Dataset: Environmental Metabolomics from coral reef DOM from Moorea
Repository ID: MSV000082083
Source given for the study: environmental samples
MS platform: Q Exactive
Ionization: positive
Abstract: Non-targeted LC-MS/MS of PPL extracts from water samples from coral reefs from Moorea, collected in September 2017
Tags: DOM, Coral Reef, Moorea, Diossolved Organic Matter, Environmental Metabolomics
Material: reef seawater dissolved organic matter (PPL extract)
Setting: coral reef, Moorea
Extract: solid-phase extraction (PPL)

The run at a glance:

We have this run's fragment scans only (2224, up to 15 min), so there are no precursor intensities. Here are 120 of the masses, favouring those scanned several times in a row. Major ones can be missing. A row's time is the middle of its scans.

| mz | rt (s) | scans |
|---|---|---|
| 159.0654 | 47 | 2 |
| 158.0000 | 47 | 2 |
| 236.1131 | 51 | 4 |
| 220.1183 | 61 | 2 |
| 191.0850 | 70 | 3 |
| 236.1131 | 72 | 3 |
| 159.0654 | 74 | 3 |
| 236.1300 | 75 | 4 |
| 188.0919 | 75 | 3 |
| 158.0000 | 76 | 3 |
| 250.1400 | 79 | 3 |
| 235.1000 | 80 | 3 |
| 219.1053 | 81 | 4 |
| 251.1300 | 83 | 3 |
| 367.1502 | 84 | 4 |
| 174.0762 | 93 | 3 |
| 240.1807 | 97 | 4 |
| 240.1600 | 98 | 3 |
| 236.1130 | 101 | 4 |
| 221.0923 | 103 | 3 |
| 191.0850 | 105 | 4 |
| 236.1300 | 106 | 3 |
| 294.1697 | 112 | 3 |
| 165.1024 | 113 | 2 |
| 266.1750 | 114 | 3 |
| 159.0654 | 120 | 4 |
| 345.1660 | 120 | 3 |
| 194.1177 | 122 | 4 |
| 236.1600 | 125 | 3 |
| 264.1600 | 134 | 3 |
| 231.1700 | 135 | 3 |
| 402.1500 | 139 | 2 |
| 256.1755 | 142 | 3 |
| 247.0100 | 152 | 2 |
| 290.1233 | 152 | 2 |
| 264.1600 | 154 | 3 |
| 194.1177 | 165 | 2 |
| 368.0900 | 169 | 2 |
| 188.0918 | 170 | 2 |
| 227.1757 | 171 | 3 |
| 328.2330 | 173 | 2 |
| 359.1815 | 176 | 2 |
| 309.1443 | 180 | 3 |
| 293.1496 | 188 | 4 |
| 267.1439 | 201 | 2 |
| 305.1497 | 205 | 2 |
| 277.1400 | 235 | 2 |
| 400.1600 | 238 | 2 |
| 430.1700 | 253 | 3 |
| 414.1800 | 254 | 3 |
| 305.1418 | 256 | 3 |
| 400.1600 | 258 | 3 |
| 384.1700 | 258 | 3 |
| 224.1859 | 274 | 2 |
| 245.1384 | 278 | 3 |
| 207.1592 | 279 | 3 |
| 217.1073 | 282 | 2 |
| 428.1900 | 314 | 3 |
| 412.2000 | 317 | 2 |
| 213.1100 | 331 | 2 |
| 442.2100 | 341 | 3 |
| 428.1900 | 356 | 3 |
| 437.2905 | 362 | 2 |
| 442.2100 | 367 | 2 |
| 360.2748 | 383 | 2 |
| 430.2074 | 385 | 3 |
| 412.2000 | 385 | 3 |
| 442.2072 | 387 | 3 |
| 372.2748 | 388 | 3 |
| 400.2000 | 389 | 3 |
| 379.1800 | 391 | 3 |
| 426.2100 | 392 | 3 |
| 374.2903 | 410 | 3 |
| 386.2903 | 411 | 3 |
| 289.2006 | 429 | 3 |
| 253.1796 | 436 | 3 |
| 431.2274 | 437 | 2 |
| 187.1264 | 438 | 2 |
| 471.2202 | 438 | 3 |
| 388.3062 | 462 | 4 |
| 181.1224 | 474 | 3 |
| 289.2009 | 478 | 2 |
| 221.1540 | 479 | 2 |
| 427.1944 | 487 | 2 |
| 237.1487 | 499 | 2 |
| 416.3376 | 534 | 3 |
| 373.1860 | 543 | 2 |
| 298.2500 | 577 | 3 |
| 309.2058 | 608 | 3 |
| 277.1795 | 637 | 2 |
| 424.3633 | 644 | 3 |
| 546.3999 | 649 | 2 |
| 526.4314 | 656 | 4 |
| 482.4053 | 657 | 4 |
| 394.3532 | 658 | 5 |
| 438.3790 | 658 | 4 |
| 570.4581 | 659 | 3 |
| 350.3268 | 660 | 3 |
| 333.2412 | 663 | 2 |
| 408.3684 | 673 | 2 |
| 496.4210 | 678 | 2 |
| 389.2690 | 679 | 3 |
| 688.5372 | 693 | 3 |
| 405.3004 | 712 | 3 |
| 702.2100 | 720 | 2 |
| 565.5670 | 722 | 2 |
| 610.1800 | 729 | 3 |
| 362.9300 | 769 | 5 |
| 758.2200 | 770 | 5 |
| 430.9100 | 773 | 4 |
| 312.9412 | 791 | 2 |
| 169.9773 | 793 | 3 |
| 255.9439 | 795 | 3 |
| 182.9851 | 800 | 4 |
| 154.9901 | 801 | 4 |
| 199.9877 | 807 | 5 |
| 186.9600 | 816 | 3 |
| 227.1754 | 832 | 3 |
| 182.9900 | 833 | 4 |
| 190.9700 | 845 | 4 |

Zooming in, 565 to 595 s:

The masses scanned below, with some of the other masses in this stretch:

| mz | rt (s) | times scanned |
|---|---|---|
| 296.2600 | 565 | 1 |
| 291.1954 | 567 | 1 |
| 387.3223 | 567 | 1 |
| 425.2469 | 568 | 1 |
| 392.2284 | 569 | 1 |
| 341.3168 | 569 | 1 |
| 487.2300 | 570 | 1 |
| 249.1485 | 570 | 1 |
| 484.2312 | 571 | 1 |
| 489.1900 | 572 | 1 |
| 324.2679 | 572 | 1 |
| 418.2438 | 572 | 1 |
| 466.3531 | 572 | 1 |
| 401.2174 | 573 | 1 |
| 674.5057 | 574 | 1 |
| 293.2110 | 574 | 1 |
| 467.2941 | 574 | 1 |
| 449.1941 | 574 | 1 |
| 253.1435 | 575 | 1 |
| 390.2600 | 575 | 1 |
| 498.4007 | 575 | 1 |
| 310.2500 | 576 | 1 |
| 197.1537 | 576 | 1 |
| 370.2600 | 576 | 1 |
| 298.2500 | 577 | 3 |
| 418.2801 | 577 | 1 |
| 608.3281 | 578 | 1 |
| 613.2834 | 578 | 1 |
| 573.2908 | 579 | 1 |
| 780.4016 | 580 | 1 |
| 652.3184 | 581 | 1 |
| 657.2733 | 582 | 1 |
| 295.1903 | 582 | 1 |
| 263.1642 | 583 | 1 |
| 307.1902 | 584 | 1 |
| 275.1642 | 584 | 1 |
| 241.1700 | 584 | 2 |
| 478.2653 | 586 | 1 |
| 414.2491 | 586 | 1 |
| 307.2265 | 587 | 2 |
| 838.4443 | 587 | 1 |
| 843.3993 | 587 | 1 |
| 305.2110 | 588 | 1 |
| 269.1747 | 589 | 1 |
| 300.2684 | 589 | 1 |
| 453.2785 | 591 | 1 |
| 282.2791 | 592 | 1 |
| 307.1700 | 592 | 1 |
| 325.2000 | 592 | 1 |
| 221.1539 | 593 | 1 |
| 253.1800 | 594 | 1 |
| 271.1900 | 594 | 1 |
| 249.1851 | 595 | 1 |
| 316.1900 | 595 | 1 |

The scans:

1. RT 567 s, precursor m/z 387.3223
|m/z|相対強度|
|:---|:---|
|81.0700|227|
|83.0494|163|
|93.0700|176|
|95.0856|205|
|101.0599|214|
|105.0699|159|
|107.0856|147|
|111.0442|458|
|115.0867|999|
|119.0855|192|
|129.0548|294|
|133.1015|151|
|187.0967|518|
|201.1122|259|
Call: Ion C21H43N2O4+, likely [M+H]+ of C21H42N2O4; structure open. (p = 0.97). Class: Carboxylic acids and derivatives.
Peak assignments: m/z 81.0700 C6H9+; m/z 83.0494 C5H7O+; m/z 93.0700 C7H9+; m/z 95.0856 C7H11+; m/z 101.0599 C5H9O2+; m/z 105.0699 C8H9+; m/z 107.0856 C8H11+; m/z 111.0442 C6H7O2+; m/z 115.0867 C5H11N2O+; m/z 119.0855 C9H11+; m/z 129.0548 C6H9O3+; m/z 133.1015 C10H13+; m/z 187.0967 C9H15O4+; m/z 201.1122 C10H17O4+

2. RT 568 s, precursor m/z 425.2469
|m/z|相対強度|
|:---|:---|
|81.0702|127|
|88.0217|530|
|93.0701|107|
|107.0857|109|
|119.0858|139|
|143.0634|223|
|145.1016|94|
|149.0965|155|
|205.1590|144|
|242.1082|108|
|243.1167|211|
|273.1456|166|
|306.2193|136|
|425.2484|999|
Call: Ion formula probably C22H37N2O4S+. This scan alone may not settle the call. (p = 0.69).
Peak assignments: m/z 81.0702 C6H9+; m/z 88.0217 C3H6NS+; m/z 93.0701 C7H9+; m/z 107.0857 C8H11+; m/z 119.0858 C9H11+; m/z 143.0634 C6H11N2S+; m/z 145.1016 C11H13+; m/z 149.0965 C10H13O+; m/z 205.1590 C14H21O+; m/z 242.1082 C11H18N2O2S+•; m/z 243.1167 C11H19N2O2S+; m/z 306.2193 C19H30O3+•; m/z 425.2484 precursor

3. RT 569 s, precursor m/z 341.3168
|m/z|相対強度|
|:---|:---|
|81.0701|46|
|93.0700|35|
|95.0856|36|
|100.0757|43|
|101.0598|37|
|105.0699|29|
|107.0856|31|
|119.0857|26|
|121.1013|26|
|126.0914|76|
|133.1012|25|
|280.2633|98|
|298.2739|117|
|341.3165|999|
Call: Formula candidates: C20H41N2O2+, score 0.65. If right, neutral C20H40N2O2, [M+H]+. If C20H41N2O2+: fragments: 298.2739 C18H36NO2+, 280.2633 C18H34NO+, 133.1012 C10H13+, 126.0914 C7H12NO+, 121.1013 C9H13+, 119.0857 C9H11+, 107.0856 C8H11+, 105.0699 C8H9+, 101.0598 C5H9O2+, 100.0757 C5H10NO+, 95.0856 C7H11+, 93.0700 C7H9+, 81.0701 C6H9+.

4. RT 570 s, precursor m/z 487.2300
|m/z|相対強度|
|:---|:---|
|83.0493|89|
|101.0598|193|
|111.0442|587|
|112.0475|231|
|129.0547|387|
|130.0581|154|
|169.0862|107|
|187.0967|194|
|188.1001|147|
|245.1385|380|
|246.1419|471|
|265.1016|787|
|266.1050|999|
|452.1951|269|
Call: Fragments with one fitting formula: 129.0547 C6H9O3+, 111.0442 C6H7O2+, 101.0598 C5H9O2+, 83.0493 C5H7O+.

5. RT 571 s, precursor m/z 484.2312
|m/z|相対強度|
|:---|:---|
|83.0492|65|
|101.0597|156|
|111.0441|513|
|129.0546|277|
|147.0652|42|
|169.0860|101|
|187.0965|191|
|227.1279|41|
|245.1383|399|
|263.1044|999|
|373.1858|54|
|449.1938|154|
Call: Formula candidates: C20H39NO10P+, score 0.35. Losses from the precursor: H2O + NH3 to 449.1938. Fragments with one fitting formula: 129.0546 C6H9O3+, 111.0441 C6H7O2+, 101.0597 C5H9O2+, 83.0492 C5H7O+.

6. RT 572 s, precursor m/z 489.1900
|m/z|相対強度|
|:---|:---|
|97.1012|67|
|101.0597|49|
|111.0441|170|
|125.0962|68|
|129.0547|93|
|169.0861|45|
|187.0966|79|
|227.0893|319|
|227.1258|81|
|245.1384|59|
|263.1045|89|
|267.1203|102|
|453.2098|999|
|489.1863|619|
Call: Fragments with one fitting formula: 129.0547 C6H9O3+, 125.0962 C8H13O+, 111.0441 C6H7O2+, 97.1012 C7H13+.

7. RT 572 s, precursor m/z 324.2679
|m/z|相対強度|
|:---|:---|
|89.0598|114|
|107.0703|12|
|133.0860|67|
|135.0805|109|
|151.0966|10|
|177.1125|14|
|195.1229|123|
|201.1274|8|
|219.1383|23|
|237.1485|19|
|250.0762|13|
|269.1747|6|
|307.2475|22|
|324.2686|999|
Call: Fragments with one fitting formula: 107.0703 C4H11O3+, 89.0598 C4H9O2+.

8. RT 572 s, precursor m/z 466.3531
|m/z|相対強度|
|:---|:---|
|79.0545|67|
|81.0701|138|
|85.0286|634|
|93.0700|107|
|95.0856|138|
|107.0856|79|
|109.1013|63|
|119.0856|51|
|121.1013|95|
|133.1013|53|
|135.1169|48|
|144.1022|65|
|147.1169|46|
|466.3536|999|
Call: Lipid: CAR 20:3;O (C27H47NO5, [M+H]+).
Peak assignments: m/z 79.0545 C6H7+; m/z 81.0701 C6H9+; m/z 85.0286 C4H5O2+; m/z 93.0700 C7H9+; m/z 95.0856 C7H11+; m/z 107.0856 C8H11+; m/z 109.1013 C8H13+; m/z 119.0856 C9H11+; m/z 121.1013 C9H13+; m/z 133.1013 C10H13+; m/z 135.1169 C10H15+; m/z 144.1022 C7H14NO2+; m/z 147.1169 C11H15+; m/z 466.3536 precursor

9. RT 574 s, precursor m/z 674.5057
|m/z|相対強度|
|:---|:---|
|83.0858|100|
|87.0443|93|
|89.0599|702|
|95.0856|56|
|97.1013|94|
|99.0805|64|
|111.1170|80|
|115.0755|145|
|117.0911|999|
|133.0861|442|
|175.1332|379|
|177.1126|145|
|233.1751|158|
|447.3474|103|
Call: [M+NH4]+ of C33H68O12; probably PPG (11), CC(O)COC(C)COC(C)COC(C)COC(C)COC(C)COC(C)COC(C)COC(C)COC(C)COC(C)CO or a near isomer. (p = 0.74). Class: Organooxygen compounds.
Chance of each structure for C33H68O12 [M+NH4]+: PPG (11), CC(O)COC(C)COC(C)COC(C)COC(C)COC(C)COC(C)COC(C)COC(C)COC(C)COC(C)CO, p=49%; something else, p=51%
Peak assignments: m/z 83.0858 C6H11+; m/z 87.0443 C4H7O2+; m/z 89.0599 C4H9O2+; m/z 95.0856 C7H11+; m/z 97.1013 C7H13+; m/z 99.0805 C6H11O+; m/z 111.1170 C8H15+; m/z 115.0755 C6H11O2+; m/z 117.0911 C6H13O2+; m/z 133.0861 C6H13O3+; m/z 175.1332 C9H19O3+; m/z 177.1126 C8H17O4+; m/z 233.1751 C12H25O4+

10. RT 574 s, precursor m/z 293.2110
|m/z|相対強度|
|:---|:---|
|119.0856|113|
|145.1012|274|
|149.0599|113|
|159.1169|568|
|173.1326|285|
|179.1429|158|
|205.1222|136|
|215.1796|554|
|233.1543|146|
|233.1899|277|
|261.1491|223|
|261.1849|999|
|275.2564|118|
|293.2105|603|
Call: Composition C18H29O3+; not identified further. (p = 0.99).
Peak assignments: m/z 119.0856 C9H11+; m/z 145.1012 C11H13+; m/z 149.0599 C9H9O2+; m/z 159.1169 C12H15+; m/z 173.1326 C13H17+; m/z 179.1429 C12H19O+; m/z 205.1222 C13H17O2+; m/z 215.1796 C16H23+; m/z 233.1543 C15H21O2+; m/z 233.1899 C16H25O+; m/z 261.1849 C17H25O2+; m/z 293.2105 precursor

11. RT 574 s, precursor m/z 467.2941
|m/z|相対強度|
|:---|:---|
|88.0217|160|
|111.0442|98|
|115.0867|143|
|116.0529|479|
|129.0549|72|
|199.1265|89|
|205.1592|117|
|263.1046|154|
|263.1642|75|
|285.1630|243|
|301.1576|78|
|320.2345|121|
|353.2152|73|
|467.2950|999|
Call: Formula candidates: C25H43N2O4S+, score 0.52. If C25H43N2O4S+: assigned ions: 353.2152 C20H33O3S+, 301.1576 C14H25N2O3S+, 285.1630 C14H25N2O2S+, 263.1642 C16H23O3+, 205.1592 C14H21O+, 199.1265 C10H19N2S+, 129.0549 C6H9O3+, 116.0529 C5H10NS+, 115.0867 C5H11N2O+, 111.0442 C6H7O2+, 88.0217 C3H6NS+.

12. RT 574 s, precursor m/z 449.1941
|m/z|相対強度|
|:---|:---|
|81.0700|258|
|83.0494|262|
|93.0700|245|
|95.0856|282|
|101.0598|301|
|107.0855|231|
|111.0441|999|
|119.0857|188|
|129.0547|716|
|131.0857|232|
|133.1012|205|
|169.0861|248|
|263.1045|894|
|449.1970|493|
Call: Ion C22H34KO7+, likely [M+K]+ of C22H34O7; structure open. (p = 0.82).
Peak assignments: m/z 81.0700 C6H9+; m/z 83.0494 C5H7O+; m/z 93.0700 C7H9+; m/z 95.0856 C7H11+; m/z 101.0598 C5H9O2+; m/z 107.0855 C8H11+; m/z 111.0441 C6H7O2+; m/z 119.0857 C9H11+; m/z 129.0547 C6H9O3+; m/z 131.0857 C10H11+; m/z 133.1012 C10H13+; m/z 169.0861 C9H13O3+; m/z 263.1045 C13H20KO3+; m/z 449.1970 precursor

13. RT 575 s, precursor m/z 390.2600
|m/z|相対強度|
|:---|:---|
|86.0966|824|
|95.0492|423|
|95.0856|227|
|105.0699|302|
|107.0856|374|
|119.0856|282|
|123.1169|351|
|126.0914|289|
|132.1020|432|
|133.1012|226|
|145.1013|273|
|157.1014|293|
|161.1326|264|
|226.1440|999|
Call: Formula candidates: C18H36N3O6+, score 0.58. If right, neutral C18H35N3O6, [M+H]+. If C18H36N3O6+: assigned ions: 226.1440 C12H20NO3+, 161.1326 C12H17+, 157.1014 C12H13+, 145.1013 C11H13+, 133.1012 C10H13+, 132.1020 C6H14NO2+, 126.0914 C7H12NO+, 123.1169 C9H15+, 119.0856 C9H11+, 107.0856 C8H11+, 105.0699 C8H9+, 95.0856 C7H11+, 95.0492 C6H7O+, 86.0966 C5H12N+.

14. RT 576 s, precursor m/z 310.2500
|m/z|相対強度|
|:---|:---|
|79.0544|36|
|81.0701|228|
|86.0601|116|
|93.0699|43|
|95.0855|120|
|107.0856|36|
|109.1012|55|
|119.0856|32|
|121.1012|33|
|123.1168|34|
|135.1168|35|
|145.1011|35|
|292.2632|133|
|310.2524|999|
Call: Fragments with one fitting formula: 145.1011 C11H13+, 135.1168 C10H15+, 123.1168 C9H15+, 121.1012 C9H13+, 119.0856 C9H11+, 109.1012 C8H13+, 107.0856 C8H11+, 95.0855 C7H11+, 93.0699 C7H9+, 86.0601 C4H8NO+, 81.0701 C6H9+, 79.0544 C6H7+.

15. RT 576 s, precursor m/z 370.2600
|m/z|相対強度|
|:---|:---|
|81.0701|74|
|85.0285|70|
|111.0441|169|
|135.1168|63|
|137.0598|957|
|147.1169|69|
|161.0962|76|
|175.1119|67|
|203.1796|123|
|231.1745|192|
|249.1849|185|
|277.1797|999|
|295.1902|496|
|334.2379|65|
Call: Ion formula probably C20H36NO5+. (p = 0.84).
Peak assignments: m/z 81.0701 C6H9+; m/z 85.0285 C4H5O2+; m/z 111.0441 C6H7O2+; m/z 135.1168 C10H15+; m/z 137.0598 C8H9O2+; m/z 147.1169 C11H15+; m/z 161.0962 C11H13O+; m/z 175.1119 C12H15O+; m/z 203.1796 C15H23+; m/z 249.1849 C16H25O2+; m/z 277.1797 C17H25O3+; m/z 295.1902 C17H27O4+; m/z 334.2379 C20H32NO3+

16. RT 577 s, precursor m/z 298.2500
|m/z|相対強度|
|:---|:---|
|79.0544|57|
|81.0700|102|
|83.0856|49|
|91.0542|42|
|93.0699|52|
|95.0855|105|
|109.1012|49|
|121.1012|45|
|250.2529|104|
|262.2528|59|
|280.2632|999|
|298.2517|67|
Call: Fragments with one fitting formula: 95.0855 C7H11+, 93.0699 C7H9+, 81.0700 C6H9+, 79.0544 C6H7+.

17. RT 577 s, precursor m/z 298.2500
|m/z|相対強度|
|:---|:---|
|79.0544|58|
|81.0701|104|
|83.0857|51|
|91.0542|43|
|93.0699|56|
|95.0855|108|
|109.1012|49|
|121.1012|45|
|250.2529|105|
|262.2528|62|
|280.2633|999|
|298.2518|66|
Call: Fragments with one fitting formula: 95.0855 C7H11+, 93.0699 C7H9+, 83.0857 C6H11+, 81.0701 C6H9+, 79.0544 C6H7+.

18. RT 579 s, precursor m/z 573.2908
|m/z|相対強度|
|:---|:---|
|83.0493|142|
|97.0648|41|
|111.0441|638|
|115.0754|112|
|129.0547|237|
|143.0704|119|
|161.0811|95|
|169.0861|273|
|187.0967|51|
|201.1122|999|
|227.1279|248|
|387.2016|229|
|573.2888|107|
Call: Ion formula probably C28H45O12+. Another ion of the same compound would help confirm this. (p = 0.81).
Peak assignments: m/z 83.0493 C5H7O+; m/z 97.0648 C6H9O+; m/z 111.0441 C6H7O2+; m/z 115.0754 C6H11O2+; m/z 129.0547 C6H9O3+; m/z 143.0704 C7H11O3+; m/z 161.0811 C7H13O4+; m/z 169.0861 C9H13O3+; m/z 187.0967 C9H15O4+; m/z 201.1122 C10H17O4+; m/z 227.1279 C12H19O4+; m/z 387.2016 C19H31O8+; m/z 573.2888 precursor

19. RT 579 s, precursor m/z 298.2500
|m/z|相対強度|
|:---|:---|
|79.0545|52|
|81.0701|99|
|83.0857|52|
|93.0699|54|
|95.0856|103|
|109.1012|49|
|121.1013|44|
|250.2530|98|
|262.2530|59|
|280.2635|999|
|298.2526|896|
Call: Fragments with one fitting formula: 95.0856 C7H11+, 93.0699 C7H9+, 83.0857 C6H11+, 81.0701 C6H9+, 79.0545 C6H7+.

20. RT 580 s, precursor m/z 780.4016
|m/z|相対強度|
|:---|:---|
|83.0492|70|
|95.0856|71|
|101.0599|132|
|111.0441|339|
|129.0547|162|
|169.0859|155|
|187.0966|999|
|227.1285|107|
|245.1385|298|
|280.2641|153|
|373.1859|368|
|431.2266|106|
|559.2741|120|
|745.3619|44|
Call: Ion C36H62NO17+, likely [M+NH4]+ of C36H58O17; structure open. (p = 0.72).
Peak assignments: m/z 83.0492 C5H7O+; m/z 95.0856 C7H11+; m/z 101.0599 C5H9O2+; m/z 111.0441 C6H7O2+; m/z 129.0547 C6H9O3+; m/z 169.0859 C9H13O3+; m/z 187.0966 C9H15O4+; m/z 227.1285 C12H19O4+; m/z 245.1385 C12H21O5+; m/z 280.2641 C18H34NO+; m/z 373.1859 C18H29O8+; m/z 431.2266 C21H35O9+; m/z 559.2741 C27H43O12+; m/z 745.3619 C36H57O16+

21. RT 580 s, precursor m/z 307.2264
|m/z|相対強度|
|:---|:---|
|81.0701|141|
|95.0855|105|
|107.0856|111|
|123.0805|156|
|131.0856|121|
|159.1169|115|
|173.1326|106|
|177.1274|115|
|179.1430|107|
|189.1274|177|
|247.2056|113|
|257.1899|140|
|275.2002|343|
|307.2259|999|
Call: Ion C19H31O3+, likely [M+H]+ of C19H30O3; structure open. (p = 0.80).
Peak assignments: m/z 81.0701 C6H9+; m/z 95.0855 C7H11+; m/z 107.0856 C8H11+; m/z 123.0805 C8H11O+; m/z 131.0856 C10H11+; m/z 159.1169 C12H15+; m/z 173.1326 C13H17+; m/z 177.1274 C12H17O+; m/z 179.1430 C12H19O+; m/z 189.1274 C13H17O+; m/z 247.2056 C17H27O+; m/z 257.1899 C18H25O+; m/z 275.2002 C18H27O2+; m/z 307.2259 precursor

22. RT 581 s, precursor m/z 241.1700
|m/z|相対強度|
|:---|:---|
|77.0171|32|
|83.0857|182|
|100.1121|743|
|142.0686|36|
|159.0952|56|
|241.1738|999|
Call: Formula candidates: C16H21N2+, score 0.87. If right, neutral C16H20N2, [M+H]+. If C16H21N2+: assigned product ions: 100.1121 C6H14N+, 83.0857 C6H11+.

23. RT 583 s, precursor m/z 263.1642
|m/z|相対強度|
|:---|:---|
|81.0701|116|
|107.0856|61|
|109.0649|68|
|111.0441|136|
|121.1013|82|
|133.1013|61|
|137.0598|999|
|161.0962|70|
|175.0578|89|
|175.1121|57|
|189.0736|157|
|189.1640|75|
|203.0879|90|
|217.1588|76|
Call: Composition C16H23O3+; not identified further. (p = 1.00).
Peak assignments: m/z 81.0701 C6H9+; m/z 107.0856 C8H11+; m/z 109.0649 C7H9O+; m/z 111.0441 C6H7O2+; m/z 121.1013 C9H13+; m/z 133.1013 C10H13+; m/z 137.0598 C8H9O2+; m/z 161.0962 C11H13O+; m/z 175.1121 C12H15O+; m/z 189.1640 C14H21+; m/z 217.1588 C15H21O+

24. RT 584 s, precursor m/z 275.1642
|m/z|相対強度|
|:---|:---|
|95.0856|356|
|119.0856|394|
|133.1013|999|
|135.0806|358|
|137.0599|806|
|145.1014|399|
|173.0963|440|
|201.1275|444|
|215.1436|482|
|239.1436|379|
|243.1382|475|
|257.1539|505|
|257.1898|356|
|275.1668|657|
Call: Composition C17H23O3+; not identified further. (p = 1.00).
Peak assignments: m/z 95.0856 C7H11+; m/z 119.0856 C9H11+; m/z 133.1013 C10H13+; m/z 135.0806 C9H11O+; m/z 137.0599 C8H9O2+; m/z 145.1014 C11H13+; m/z 173.0963 C12H13O+; m/z 201.1275 C14H17O+; m/z 215.1436 C15H19O+; m/z 239.1436 C17H19O+; m/z 243.1382 C16H19O2+; m/z 257.1539 C17H21O2+; m/z 275.1668 precursor

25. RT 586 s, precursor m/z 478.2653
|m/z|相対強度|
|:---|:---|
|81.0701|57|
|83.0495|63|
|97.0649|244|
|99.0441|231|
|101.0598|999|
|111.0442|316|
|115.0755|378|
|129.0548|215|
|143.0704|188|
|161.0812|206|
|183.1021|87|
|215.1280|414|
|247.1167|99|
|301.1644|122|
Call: Ion C22H40NO10+, likely [M+NH4]+ of C22H36O10; structure open. (p = 0.95). Class: Carboxylic acids and derivatives.
Peak assignments: m/z 81.0701 C6H9+; m/z 83.0495 C5H7O+; m/z 97.0649 C6H9O+; m/z 99.0441 C5H7O2+; m/z 101.0598 C5H9O2+; m/z 111.0442 C6H7O2+; m/z 115.0755 C6H11O2+; m/z 129.0548 C6H9O3+; m/z 143.0704 C7H11O3+; m/z 161.0812 C7H13O4+; m/z 183.1021 C10H15O3+; m/z 215.1280 C11H19O4+; m/z 301.1644 C15H25O6+

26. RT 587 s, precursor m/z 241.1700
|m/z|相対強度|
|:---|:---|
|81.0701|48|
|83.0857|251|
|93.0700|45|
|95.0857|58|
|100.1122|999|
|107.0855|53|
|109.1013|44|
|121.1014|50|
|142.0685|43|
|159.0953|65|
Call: Formula candidates: C16H21N2+, score 0.59. If right, neutral C16H20N2, [M+H]+. If C16H21N2+: peaks explained: 121.1014 C9H13+, 109.1013 C8H13+, 107.0855 C8H11+, 100.1122 C6H14N+, 95.0857 C7H11+, 93.0700 C7H9+, 83.0857 C6H11+, 81.0701 C6H9+.

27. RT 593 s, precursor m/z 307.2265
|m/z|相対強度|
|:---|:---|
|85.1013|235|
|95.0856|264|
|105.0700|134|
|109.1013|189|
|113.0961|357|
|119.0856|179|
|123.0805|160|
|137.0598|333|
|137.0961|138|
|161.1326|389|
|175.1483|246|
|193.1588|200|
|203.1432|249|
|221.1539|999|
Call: Ion formula probably C19H31O3+. (p = 0.80).
Peak assignments: m/z 85.1013 C6H13+; m/z 95.0856 C7H11+; m/z 105.0700 C8H9+; m/z 109.1013 C8H13+; m/z 113.0961 C7H13O+; m/z 119.0856 C9H11+; m/z 123.0805 C8H11O+; m/z 137.0598 C8H9O2+; m/z 137.0961 C9H13O+; m/z 161.1326 C12H17+; m/z 175.1483 C13H19+; m/z 193.1588 C13H21O+; m/z 203.1432 C14H19O+; m/z 221.1539 C14H21O2+

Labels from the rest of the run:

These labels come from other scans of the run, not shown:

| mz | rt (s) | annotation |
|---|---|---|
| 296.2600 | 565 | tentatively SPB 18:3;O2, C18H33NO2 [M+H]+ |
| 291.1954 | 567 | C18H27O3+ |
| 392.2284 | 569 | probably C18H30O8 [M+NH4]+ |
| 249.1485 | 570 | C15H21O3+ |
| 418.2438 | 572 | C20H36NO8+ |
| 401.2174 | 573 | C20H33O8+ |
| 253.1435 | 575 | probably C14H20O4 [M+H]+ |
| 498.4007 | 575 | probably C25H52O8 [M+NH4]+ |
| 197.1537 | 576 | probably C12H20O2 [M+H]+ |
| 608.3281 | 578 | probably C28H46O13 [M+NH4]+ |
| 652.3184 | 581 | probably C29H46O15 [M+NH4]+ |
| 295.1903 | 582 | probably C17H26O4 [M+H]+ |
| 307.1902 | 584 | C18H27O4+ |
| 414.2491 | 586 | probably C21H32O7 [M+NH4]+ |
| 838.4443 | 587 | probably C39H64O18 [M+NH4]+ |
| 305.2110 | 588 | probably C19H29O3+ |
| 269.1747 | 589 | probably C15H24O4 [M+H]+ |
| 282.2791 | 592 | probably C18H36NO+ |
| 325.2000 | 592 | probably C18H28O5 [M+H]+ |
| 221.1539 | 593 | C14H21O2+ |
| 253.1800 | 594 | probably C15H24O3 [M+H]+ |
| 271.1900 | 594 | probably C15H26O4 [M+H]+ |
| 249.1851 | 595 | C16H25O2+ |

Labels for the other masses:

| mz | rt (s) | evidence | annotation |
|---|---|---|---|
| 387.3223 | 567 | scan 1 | probably C21H42N2O4 [M+H]+ |
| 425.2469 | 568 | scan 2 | tentatively C22H37N2O4S+ |
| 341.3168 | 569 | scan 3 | unlabelled |
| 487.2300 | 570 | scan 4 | unlabelled |
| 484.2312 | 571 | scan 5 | unlabelled |
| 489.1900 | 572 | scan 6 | unlabelled |
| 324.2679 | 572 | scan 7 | unlabelled |
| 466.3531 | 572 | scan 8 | CAR 20:3;O, C27H47NO5 [M+H]+ |
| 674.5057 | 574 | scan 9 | likely PPG (11) or an isomer, C33H68O12 [M+NH4]+, usually a lab contaminant |
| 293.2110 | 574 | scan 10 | C18H29O3+ |
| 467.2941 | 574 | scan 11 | unlabelled |
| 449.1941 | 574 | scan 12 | probably C22H34O7 [M+K]+ |
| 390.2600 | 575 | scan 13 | unlabelled |
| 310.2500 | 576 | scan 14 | unlabelled |
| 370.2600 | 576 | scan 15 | tentatively C20H36NO5+ |
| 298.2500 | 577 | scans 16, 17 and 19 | unlabelled |
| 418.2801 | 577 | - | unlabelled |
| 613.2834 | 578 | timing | probably [M+Na]+ of the molecule that gives 608.3281 (C28H46O13) |
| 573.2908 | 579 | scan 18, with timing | probably [M+H-H2O]+ of the molecule that gives 608.3281 (C28H46O13) |
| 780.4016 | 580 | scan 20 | probably C36H58O17 [M+NH4]+ |
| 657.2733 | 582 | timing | probably [M+Na]+ of the molecule that gives 652.3184 (C29H46O15) |
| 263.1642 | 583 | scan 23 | C16H23O3+ |
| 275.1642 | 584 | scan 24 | C17H23O3+ |
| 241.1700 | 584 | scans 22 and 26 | unlabelled |
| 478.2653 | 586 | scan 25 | probably C22H36O10 [M+NH4]+ |
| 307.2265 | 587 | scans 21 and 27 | probably C19H30O3 [M+H]+ |
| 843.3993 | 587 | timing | probably [M+Na]+ of the molecule that gives 838.4443 (C39H64O18) |
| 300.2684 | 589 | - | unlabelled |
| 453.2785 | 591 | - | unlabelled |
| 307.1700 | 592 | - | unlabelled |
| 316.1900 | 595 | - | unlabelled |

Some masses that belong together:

- At 578 s, 3 masses probably come from one molecule, C28H46O13: 608.3281 [M+NH4]+, 613.2834 [M+Na]+ and 573.2908 [M+H-H2O]+.
- At 581 s, 2 masses probably come from one molecule, C29H46O15: 652.3184 [M+NH4]+ and 657.2733 [M+Na]+.
- At 587 s, 2 masses probably come from one molecule, C39H64O18: 838.4443 [M+NH4]+ and 843.3993 [M+Na]+.